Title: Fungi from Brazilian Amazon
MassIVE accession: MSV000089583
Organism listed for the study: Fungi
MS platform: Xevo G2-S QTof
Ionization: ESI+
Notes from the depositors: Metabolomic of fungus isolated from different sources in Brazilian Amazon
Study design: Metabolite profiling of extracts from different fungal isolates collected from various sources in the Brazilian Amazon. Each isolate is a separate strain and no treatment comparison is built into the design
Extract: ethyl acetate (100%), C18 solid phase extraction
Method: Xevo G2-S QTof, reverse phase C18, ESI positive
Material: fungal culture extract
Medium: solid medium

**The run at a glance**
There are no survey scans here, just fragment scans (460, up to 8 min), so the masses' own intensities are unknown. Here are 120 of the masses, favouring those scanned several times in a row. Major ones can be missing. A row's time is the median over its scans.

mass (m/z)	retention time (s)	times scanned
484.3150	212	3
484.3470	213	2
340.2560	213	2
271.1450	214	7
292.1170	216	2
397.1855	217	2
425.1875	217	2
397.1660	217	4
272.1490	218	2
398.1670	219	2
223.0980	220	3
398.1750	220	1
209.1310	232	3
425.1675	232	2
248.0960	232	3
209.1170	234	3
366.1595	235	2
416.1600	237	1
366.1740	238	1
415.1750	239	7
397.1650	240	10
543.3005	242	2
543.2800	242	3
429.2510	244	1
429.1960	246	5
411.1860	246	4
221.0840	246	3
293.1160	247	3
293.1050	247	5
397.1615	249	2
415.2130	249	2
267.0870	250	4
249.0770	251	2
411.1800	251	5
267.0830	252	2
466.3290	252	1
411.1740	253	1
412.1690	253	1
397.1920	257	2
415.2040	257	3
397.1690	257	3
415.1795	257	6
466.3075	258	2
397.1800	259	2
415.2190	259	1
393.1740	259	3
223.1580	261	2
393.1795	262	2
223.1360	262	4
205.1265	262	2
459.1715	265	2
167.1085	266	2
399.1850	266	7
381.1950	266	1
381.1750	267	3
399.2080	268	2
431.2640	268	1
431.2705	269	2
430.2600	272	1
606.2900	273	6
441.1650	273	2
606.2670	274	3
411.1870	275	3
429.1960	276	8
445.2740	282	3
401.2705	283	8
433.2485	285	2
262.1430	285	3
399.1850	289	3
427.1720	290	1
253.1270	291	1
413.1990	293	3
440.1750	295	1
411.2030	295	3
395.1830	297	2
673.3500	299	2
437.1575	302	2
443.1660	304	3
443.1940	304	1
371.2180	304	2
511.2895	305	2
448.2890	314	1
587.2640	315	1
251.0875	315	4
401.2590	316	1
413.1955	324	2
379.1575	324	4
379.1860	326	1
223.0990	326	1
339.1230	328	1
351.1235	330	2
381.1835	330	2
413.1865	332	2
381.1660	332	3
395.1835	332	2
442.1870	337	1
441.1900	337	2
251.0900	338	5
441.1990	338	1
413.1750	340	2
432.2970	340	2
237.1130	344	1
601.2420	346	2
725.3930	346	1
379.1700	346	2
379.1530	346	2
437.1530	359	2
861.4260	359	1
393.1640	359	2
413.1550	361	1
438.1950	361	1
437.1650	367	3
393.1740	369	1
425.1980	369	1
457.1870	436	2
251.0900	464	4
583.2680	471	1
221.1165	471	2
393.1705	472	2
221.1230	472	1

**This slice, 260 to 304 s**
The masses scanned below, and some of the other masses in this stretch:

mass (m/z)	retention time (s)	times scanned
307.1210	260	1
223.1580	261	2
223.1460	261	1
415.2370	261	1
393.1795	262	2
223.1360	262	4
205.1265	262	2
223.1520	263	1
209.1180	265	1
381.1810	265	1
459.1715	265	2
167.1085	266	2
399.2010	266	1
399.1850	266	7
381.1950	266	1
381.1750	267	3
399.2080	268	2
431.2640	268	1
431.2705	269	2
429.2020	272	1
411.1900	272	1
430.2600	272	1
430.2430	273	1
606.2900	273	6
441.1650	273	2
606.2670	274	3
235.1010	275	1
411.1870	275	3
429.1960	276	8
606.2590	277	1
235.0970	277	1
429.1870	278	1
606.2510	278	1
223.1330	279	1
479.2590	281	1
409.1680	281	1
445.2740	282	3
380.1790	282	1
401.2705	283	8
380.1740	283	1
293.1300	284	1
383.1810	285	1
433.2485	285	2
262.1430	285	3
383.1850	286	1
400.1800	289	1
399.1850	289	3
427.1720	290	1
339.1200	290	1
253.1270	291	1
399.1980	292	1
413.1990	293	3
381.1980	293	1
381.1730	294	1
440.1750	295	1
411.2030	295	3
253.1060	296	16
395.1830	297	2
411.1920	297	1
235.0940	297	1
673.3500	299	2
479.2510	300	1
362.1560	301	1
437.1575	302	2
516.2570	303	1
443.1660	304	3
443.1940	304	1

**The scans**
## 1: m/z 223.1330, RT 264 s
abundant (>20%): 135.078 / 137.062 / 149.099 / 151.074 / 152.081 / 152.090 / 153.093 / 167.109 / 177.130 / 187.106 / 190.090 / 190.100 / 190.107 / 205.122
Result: Ion formula C13H19O3+; adduct and structure open. Much of the strong signal is not assigned to this ion.

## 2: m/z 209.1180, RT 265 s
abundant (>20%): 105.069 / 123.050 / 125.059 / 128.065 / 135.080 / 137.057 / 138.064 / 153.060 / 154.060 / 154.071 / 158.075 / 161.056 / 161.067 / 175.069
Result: Tentative composition C12H17O3+. Much of the strong signal is not assigned to this ion.

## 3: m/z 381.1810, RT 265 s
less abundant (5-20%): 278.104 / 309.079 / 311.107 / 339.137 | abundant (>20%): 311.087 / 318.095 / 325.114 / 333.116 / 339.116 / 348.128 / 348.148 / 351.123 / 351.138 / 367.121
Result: Tentative composition C22H25N2O4+. Much of the strong signal is not assigned to this ion.

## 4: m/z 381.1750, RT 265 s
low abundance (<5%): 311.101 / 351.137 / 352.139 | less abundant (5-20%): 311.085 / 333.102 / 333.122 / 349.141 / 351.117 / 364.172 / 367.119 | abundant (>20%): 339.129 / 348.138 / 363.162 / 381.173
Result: [M+H]+ of C23H25ClN2O; best candidate, uncertain: (2-chlorophenyl)-bis[4-(dimethylamino)phenyl]methanol, CN(C)c1ccc(C(O)(c2ccc(N(C)C)cc2)c2ccccc2Cl)cc1. (p = 0.68).
Candidates for C23H25ClN2O [M+H]+, with the chance of each:
  (2-chlorophenyl)-bis[4-(dimethylamino)phenyl]methanol, CN(C)c1ccc(C(O)(c2ccc(N(C)C)cc2)c2ccccc2Cl)cc1 0.68
  none of these 0.32
Annotated peaks:
  339.129 C20H20ClN2O+
  363.162 C23H24ClN2+
  381.173 C23H26ClN2O+ precursor

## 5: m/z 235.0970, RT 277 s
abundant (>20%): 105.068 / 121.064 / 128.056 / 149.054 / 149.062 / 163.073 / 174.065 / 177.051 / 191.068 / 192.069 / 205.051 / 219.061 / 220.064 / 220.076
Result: Ion formula C13H15O4+; adduct and structure open. Much of the strong signal is not assigned to this ion.

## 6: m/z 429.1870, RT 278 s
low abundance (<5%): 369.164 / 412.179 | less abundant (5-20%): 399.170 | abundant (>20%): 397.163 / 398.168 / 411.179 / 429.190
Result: Tentative composition C22H30NaO7+. (p = 0.55).
Annotated peaks:
  397.163 C21H26NaO6+
  411.179 C22H28NaO6+
  429.190 C22H30NaO7+ precursor

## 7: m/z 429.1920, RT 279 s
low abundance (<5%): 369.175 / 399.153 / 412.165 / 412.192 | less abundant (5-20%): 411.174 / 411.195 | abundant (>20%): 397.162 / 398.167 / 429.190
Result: Tentative composition C22H30NaO7+. (p = 0.55).
Annotated peaks:
  397.162 C21H26NaO6+
  411.174 C22H28NaO6+
  429.190 C22H30NaO7+ precursor

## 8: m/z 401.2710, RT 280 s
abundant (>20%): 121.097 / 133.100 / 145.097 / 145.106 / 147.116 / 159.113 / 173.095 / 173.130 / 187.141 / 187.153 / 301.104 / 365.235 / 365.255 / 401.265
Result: Tentative composition C25H37O4+. This scan alone may not settle the call. Much of the strong signal is not assigned to this ion.

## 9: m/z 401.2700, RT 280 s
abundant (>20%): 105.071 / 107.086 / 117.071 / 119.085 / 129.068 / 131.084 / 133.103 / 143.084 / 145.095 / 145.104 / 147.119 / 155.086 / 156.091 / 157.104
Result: Tentative composition C25H37O4+. This scan alone may not settle the call. (p = 0.80).
Annotated peaks:
  105.071 C8H9+
  107.086 C8H11+
  117.071 C9H9+
  119.085 C9H11+
  133.103 C10H13+
  143.084 C11H11+
  147.119 C11H15+
  155.086 C12H11+

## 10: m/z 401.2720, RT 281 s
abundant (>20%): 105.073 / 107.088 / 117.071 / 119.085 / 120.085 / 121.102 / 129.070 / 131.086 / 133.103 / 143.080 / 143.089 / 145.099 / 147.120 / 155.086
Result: Tentative composition C25H37O4+. This scan alone may not settle the call. (p = 0.80).
Annotated peaks:
  117.071 C9H9+
  119.085 C9H11+
  121.102 C9H13+
  129.070 C10H9+
  131.086 C10H11+
  133.103 C10H13+
  145.099 C11H13+
  155.086 C12H11+

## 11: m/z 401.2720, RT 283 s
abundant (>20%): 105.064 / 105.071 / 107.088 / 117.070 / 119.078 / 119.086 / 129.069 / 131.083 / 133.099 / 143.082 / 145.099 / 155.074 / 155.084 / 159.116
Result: Tentative composition C25H37O4+. Much of the strong signal is not assigned to this ion.

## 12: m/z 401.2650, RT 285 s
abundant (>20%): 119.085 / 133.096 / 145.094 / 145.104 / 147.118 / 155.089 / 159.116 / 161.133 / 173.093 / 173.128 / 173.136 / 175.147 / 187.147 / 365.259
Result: Tentative composition C25H37O4+. This scan alone may not settle the call. Much of the strong signal is not assigned to this ion.

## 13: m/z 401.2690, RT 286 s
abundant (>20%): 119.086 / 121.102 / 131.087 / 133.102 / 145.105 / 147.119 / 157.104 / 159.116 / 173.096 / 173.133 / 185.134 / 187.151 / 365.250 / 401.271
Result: Tentative composition C25H37O4+. This scan alone may not settle the call. (p = 0.85).
Annotated peaks:
  119.086 C9H11+
  121.102 C9H13+
  131.087 C10H11+
  133.102 C10H13+
  159.116 C12H15+
  173.096 C12H13O+
  173.133 C13H17+
  185.134 C14H17+
  365.250 C25H33O2+
  401.271 C25H37O4+ precursor

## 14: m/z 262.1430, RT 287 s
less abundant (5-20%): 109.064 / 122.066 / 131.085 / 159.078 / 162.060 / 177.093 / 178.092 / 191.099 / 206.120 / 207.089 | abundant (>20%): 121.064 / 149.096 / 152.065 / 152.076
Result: Tentative composition C15H20NO3+. (p = 0.52).
Annotated peaks:
  109.064 C7H9O+
  121.064 C8H9O+
  131.085 C10H11+
  149.096 C10H13O+
  177.093 C11H13O2+
  206.120 C12H16NO2+

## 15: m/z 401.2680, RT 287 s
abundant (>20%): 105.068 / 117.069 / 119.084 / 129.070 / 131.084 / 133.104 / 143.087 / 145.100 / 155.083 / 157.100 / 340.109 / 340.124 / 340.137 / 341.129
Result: Tentative composition C25H37O4+. Much of the strong signal is not assigned to this ion.

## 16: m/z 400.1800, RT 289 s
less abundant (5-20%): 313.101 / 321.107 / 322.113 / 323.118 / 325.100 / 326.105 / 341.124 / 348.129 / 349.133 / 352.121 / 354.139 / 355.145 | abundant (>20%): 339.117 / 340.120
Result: Tentative composition C23H27O6+. What was isolated is the M+1 isotope of that ion.

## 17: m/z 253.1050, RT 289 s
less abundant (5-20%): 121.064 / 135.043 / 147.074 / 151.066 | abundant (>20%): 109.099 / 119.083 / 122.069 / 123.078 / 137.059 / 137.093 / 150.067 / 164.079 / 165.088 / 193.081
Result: Tentative composition C13H17O5+. Much of the strong signal is not assigned to this ion.

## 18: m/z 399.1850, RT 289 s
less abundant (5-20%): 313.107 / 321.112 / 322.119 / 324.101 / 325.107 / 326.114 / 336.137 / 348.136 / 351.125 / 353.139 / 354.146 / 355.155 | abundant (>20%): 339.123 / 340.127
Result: Ion C23H27O6+, likely [M+H]+ of C23H26O6; structure open. (p = 0.92).
Candidates for C23H26O6 [M+H]+, with the chance of each:
  pennicitrinone C, Cc1c(C(C)C(C)O)c(O)c2oc3cc(=O)c(C)c4c-3c(c2c1O)OC(C)C4C 0.14
  Seco-penicitrinol A, Cc1c(O)cc2oc3c4c(c(C)c(O)c3c(=O)c2c1C(C)C(C)O)C(C)C(C)O4 0.07
  none of these 0.79
Annotated peaks:
  313.107 C18H17O5+
  321.112 C20H17O4+
  325.107 C19H17O5+
  339.123 C20H19O5+
  351.125 C21H19O5+
  353.139 C21H21O5+
  355.155 C21H23O5+

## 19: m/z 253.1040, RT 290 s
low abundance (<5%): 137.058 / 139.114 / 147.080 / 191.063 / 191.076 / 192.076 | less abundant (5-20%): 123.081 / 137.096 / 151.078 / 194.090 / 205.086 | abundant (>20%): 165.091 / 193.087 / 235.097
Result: Ion C13H17O5+, likely [M+H]+ of C13H16O5; structure open. (p = 0.73).
Annotated peaks:
  123.081 C8H11O+
  137.058 C8H9O2+
  137.096 C9H13O+
  165.091 C10H13O2+
  193.087 C11H13O3+
  205.086 C12H13O3+
  235.097 C13H15O4+

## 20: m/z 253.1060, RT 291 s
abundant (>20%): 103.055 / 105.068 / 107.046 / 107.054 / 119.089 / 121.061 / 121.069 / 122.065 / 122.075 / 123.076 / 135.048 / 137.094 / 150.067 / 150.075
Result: Tentative composition C13H17O5+. Much of the strong signal is not assigned to this ion.

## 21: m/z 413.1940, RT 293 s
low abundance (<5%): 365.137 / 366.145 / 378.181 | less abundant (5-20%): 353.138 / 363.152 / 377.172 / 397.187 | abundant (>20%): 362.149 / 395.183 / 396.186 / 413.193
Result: Ion C22H30NaO6+, likely [M+Na]+ of C22H30O6; structure open. (p = 0.75).
Annotated peaks:
  353.138 C19H22NaO5+
  395.183 C22H28NaO5+
  413.193 C22H30NaO6+ precursor

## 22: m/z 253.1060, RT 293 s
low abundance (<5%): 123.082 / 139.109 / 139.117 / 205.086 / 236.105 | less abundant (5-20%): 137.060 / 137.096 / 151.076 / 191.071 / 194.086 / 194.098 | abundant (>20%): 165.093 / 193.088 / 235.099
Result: Ion C13H17O5+, likely [M+H]+ of C13H16O5; structure open. (p = 0.74).
Annotated peaks:
  137.060 C8H9O2+
  137.096 C9H13O+
  151.076 C9H11O2+
  165.093 C10H13O2+
  191.071 C11H11O3+
  193.088 C11H13O3+
  235.099 C13H15O4+

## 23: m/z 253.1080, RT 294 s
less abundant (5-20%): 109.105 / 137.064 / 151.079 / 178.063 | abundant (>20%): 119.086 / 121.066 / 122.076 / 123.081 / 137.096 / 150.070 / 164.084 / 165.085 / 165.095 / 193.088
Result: Tentative composition C13H17O5+. This scan alone may not settle the call. (p = 0.83).
Annotated peaks:
  119.086 C9H11+
  121.066 C8H9O+
  123.081 C8H11O+
  137.096 C9H13O+
  193.088 C11H13O3+

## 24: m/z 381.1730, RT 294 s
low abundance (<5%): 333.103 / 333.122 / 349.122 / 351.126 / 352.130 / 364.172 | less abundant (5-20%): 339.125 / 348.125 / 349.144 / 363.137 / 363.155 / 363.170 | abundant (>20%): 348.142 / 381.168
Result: Comes out with scan 18, and together they fit one molecule, C23H26O6, as [M+H]+ there and [M+H-H2O]+ here. From this scan alone: Ion C23H26ClN2O+, likely [M+H]+ of C23H25ClN2O; structure open. (p = 0.75).
Candidates for C23H25ClN2O [M+H]+, with the chance of each:
  (2-chlorophenyl)-bis[4-(dimethylamino)phenyl]methanol, CN(C)c1ccc(C(O)(c2ccc(N(C)C)cc2)c2ccccc2Cl)cc1 0.48
  (4-chlorophenyl)-bis[4-(dimethylamino)phenyl]methanol, CN(C)c1ccc(C(O)(c2ccc(Cl)cc2)c2ccc(N(C)C)cc2)cc1 0.11
  none of these 0.41
Annotated peaks:
  339.125 C20H20ClN2O+
  351.126 C21H20ClN2O+

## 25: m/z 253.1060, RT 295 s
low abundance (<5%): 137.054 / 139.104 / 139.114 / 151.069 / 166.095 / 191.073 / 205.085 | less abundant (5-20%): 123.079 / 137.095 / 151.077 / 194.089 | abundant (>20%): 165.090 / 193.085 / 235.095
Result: Ion C13H17O5+, likely [M+H]+ of C13H16O5; structure open. (p = 0.74).
Annotated peaks:
  123.079 C8H11O+
  137.095 C9H13O+
  151.077 C9H11O2+
  165.090 C10H13O2+
  193.085 C11H13O3+
  205.085 C12H13O3+
  235.095 C13H15O4+

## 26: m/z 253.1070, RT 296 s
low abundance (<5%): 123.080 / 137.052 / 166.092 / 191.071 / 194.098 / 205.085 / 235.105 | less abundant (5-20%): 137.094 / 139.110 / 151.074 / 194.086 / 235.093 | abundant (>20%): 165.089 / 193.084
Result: Ion C13H17O5+, likely [M+H]+ of C13H16O5; structure open. (p = 0.74).
Annotated peaks:
  123.080 C8H11O+
  137.094 C9H13O+
  139.110 C9H15O+
  151.074 C9H11O2+
  191.071 C11H11O3+
  193.084 C11H13O3+

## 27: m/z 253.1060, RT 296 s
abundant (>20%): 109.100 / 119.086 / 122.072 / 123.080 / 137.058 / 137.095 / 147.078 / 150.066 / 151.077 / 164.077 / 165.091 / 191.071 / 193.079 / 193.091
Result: Tentative composition C13H17O5+. (p = 0.65).
Annotated peaks:
  109.100 C8H13+
  119.086 C9H11+
  123.080 C8H11O+
  137.058 C8H9O2+
  137.095 C9H13O+
  151.077 C9H11O2+
  165.091 C10H13O2+
  191.071 C11H11O3+

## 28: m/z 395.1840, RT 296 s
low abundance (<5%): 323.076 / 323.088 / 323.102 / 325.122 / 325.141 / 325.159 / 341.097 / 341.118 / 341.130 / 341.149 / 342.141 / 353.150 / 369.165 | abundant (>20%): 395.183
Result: Tentative composition C22H28NaO5+. This ion alone may not settle the call.

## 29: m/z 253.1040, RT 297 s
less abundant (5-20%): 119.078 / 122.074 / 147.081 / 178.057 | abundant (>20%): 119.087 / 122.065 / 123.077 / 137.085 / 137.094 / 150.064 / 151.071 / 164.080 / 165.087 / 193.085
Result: Tentative composition C13H17O5+. Much of the strong signal is not assigned to this ion.

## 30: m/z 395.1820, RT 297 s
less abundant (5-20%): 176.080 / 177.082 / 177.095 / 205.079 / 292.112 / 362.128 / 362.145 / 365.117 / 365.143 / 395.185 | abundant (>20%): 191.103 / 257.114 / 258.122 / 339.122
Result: Tentative composition C22H28NaO5+. This ion alone may not settle the call. (p = 0.75).
Annotated peaks:
  191.103 C10H16NaO2+
  339.122 C18H20NaO5+
  395.185 C22H28NaO5+ precursor

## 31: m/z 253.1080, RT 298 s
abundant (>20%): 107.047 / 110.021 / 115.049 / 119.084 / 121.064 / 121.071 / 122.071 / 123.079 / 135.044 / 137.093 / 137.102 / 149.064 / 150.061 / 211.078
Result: Tentative composition C13H17O5+. Much of the strong signal is not assigned to this ion.

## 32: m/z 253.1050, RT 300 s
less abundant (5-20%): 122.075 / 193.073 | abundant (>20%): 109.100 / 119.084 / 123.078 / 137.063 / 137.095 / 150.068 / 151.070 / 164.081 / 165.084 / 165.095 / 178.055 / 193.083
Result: Tentative composition C13H17O5+. Much of the strong signal is not assigned to this ion.

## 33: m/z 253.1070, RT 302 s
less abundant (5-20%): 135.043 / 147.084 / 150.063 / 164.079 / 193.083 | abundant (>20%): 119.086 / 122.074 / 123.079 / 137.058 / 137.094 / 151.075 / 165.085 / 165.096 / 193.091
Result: Tentative composition C13H17O5+. (p = 0.65).
Annotated peaks:
  119.086 C9H11+
  123.079 C8H11O+
  135.043 C8H7O2+
  137.094 C9H13O+
  151.075 C9H11O2+

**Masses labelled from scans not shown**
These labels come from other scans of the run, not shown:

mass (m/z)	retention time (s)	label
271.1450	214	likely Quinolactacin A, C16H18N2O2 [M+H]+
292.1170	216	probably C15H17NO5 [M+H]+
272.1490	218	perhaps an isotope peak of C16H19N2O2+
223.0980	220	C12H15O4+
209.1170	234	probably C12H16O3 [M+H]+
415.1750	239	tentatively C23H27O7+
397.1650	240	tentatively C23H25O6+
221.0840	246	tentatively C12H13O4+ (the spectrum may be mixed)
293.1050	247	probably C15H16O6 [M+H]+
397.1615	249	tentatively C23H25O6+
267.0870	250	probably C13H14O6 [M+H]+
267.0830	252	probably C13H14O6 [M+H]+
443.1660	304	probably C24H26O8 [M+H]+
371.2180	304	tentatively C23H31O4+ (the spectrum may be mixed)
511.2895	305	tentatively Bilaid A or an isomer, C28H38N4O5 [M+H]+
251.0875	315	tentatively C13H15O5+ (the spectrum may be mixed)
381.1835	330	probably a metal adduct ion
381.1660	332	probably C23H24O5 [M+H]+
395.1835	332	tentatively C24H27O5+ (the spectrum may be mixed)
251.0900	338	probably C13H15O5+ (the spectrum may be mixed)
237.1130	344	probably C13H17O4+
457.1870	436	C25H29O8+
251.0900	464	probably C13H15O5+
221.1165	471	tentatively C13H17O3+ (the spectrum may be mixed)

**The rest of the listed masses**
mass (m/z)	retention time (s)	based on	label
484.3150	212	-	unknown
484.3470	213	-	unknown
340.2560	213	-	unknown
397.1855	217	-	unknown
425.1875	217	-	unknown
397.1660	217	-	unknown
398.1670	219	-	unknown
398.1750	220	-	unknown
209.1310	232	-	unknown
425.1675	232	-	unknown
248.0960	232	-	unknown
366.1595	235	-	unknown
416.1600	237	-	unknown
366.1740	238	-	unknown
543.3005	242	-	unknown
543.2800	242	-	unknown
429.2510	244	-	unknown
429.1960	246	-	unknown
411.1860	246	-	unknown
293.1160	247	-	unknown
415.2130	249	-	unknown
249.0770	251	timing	probably [M+H-H2O]+ of the molecule that gives 267.0870 (C13H14O6)
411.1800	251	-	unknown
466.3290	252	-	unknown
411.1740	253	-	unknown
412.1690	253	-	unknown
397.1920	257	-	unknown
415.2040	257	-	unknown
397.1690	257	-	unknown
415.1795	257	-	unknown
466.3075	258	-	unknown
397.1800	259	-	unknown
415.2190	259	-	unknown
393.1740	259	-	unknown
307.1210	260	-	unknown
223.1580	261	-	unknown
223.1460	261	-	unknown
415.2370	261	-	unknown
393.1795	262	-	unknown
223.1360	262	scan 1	probably C13H19O3+ (the spectrum may be mixed)
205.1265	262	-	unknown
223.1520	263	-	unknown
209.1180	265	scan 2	tentatively C12H17O3+ (the spectrum may be mixed)
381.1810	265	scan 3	tentatively C22H25N2O4+ (the spectrum may be mixed)
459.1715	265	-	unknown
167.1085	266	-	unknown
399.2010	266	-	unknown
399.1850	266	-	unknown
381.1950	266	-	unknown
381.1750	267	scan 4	tentatively (2-chlorophenyl)-bis[4-(dimethylamino)phenyl]methanol, C23H25ClN2O [M+H]+
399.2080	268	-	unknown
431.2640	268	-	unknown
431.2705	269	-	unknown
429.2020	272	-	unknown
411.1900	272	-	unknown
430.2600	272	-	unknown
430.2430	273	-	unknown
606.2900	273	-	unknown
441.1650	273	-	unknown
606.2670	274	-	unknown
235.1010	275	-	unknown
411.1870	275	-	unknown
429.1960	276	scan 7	tentatively C22H30NaO7+
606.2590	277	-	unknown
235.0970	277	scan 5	probably C13H15O4+ (the spectrum may be mixed)
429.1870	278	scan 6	tentatively C22H30NaO7+
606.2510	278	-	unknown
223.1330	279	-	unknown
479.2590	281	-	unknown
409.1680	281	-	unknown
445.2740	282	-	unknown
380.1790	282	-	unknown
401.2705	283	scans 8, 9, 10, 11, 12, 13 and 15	tentatively C25H37O4+ (the spectrum may be mixed)
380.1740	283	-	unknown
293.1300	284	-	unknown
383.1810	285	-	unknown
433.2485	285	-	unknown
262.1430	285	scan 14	tentatively C15H20NO3+
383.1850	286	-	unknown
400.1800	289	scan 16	perhaps an isotope peak of C23H27O6+
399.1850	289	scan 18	probably C23H26O6 [M+H]+
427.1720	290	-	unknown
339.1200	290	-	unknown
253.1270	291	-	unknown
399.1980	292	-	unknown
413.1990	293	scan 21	probably C22H30O6 [M+Na]+
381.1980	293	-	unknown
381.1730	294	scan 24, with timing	probably C23H25ClN2O [M+H]+, though it may just be [M+H-H2O]+ of the molecule that gives 399.1850 (C23H26O6)
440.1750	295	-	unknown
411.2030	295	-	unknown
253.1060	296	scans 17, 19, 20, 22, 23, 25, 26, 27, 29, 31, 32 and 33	probably C13H16O5 [M+H]+
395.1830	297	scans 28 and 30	tentatively C22H28NaO5+
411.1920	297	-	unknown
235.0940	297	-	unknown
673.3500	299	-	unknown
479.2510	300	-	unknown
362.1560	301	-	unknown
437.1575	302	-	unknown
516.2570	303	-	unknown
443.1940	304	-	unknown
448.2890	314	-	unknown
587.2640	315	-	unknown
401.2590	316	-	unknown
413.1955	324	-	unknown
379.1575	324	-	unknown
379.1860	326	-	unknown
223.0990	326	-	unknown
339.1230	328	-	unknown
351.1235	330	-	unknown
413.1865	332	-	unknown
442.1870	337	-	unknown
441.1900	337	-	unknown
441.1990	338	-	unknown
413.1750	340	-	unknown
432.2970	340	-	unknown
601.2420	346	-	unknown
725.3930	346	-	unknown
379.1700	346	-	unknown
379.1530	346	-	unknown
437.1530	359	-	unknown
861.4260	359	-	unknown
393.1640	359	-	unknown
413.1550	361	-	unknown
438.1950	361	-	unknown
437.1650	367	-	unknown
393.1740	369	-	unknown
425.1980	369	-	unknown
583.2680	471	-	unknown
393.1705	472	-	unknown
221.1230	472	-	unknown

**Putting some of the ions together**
- At 250 s, 2 masses probably come from one molecule, C13H14O6: 267.0870 [M+H]+ and 249.0770 [M+H-H2O]+.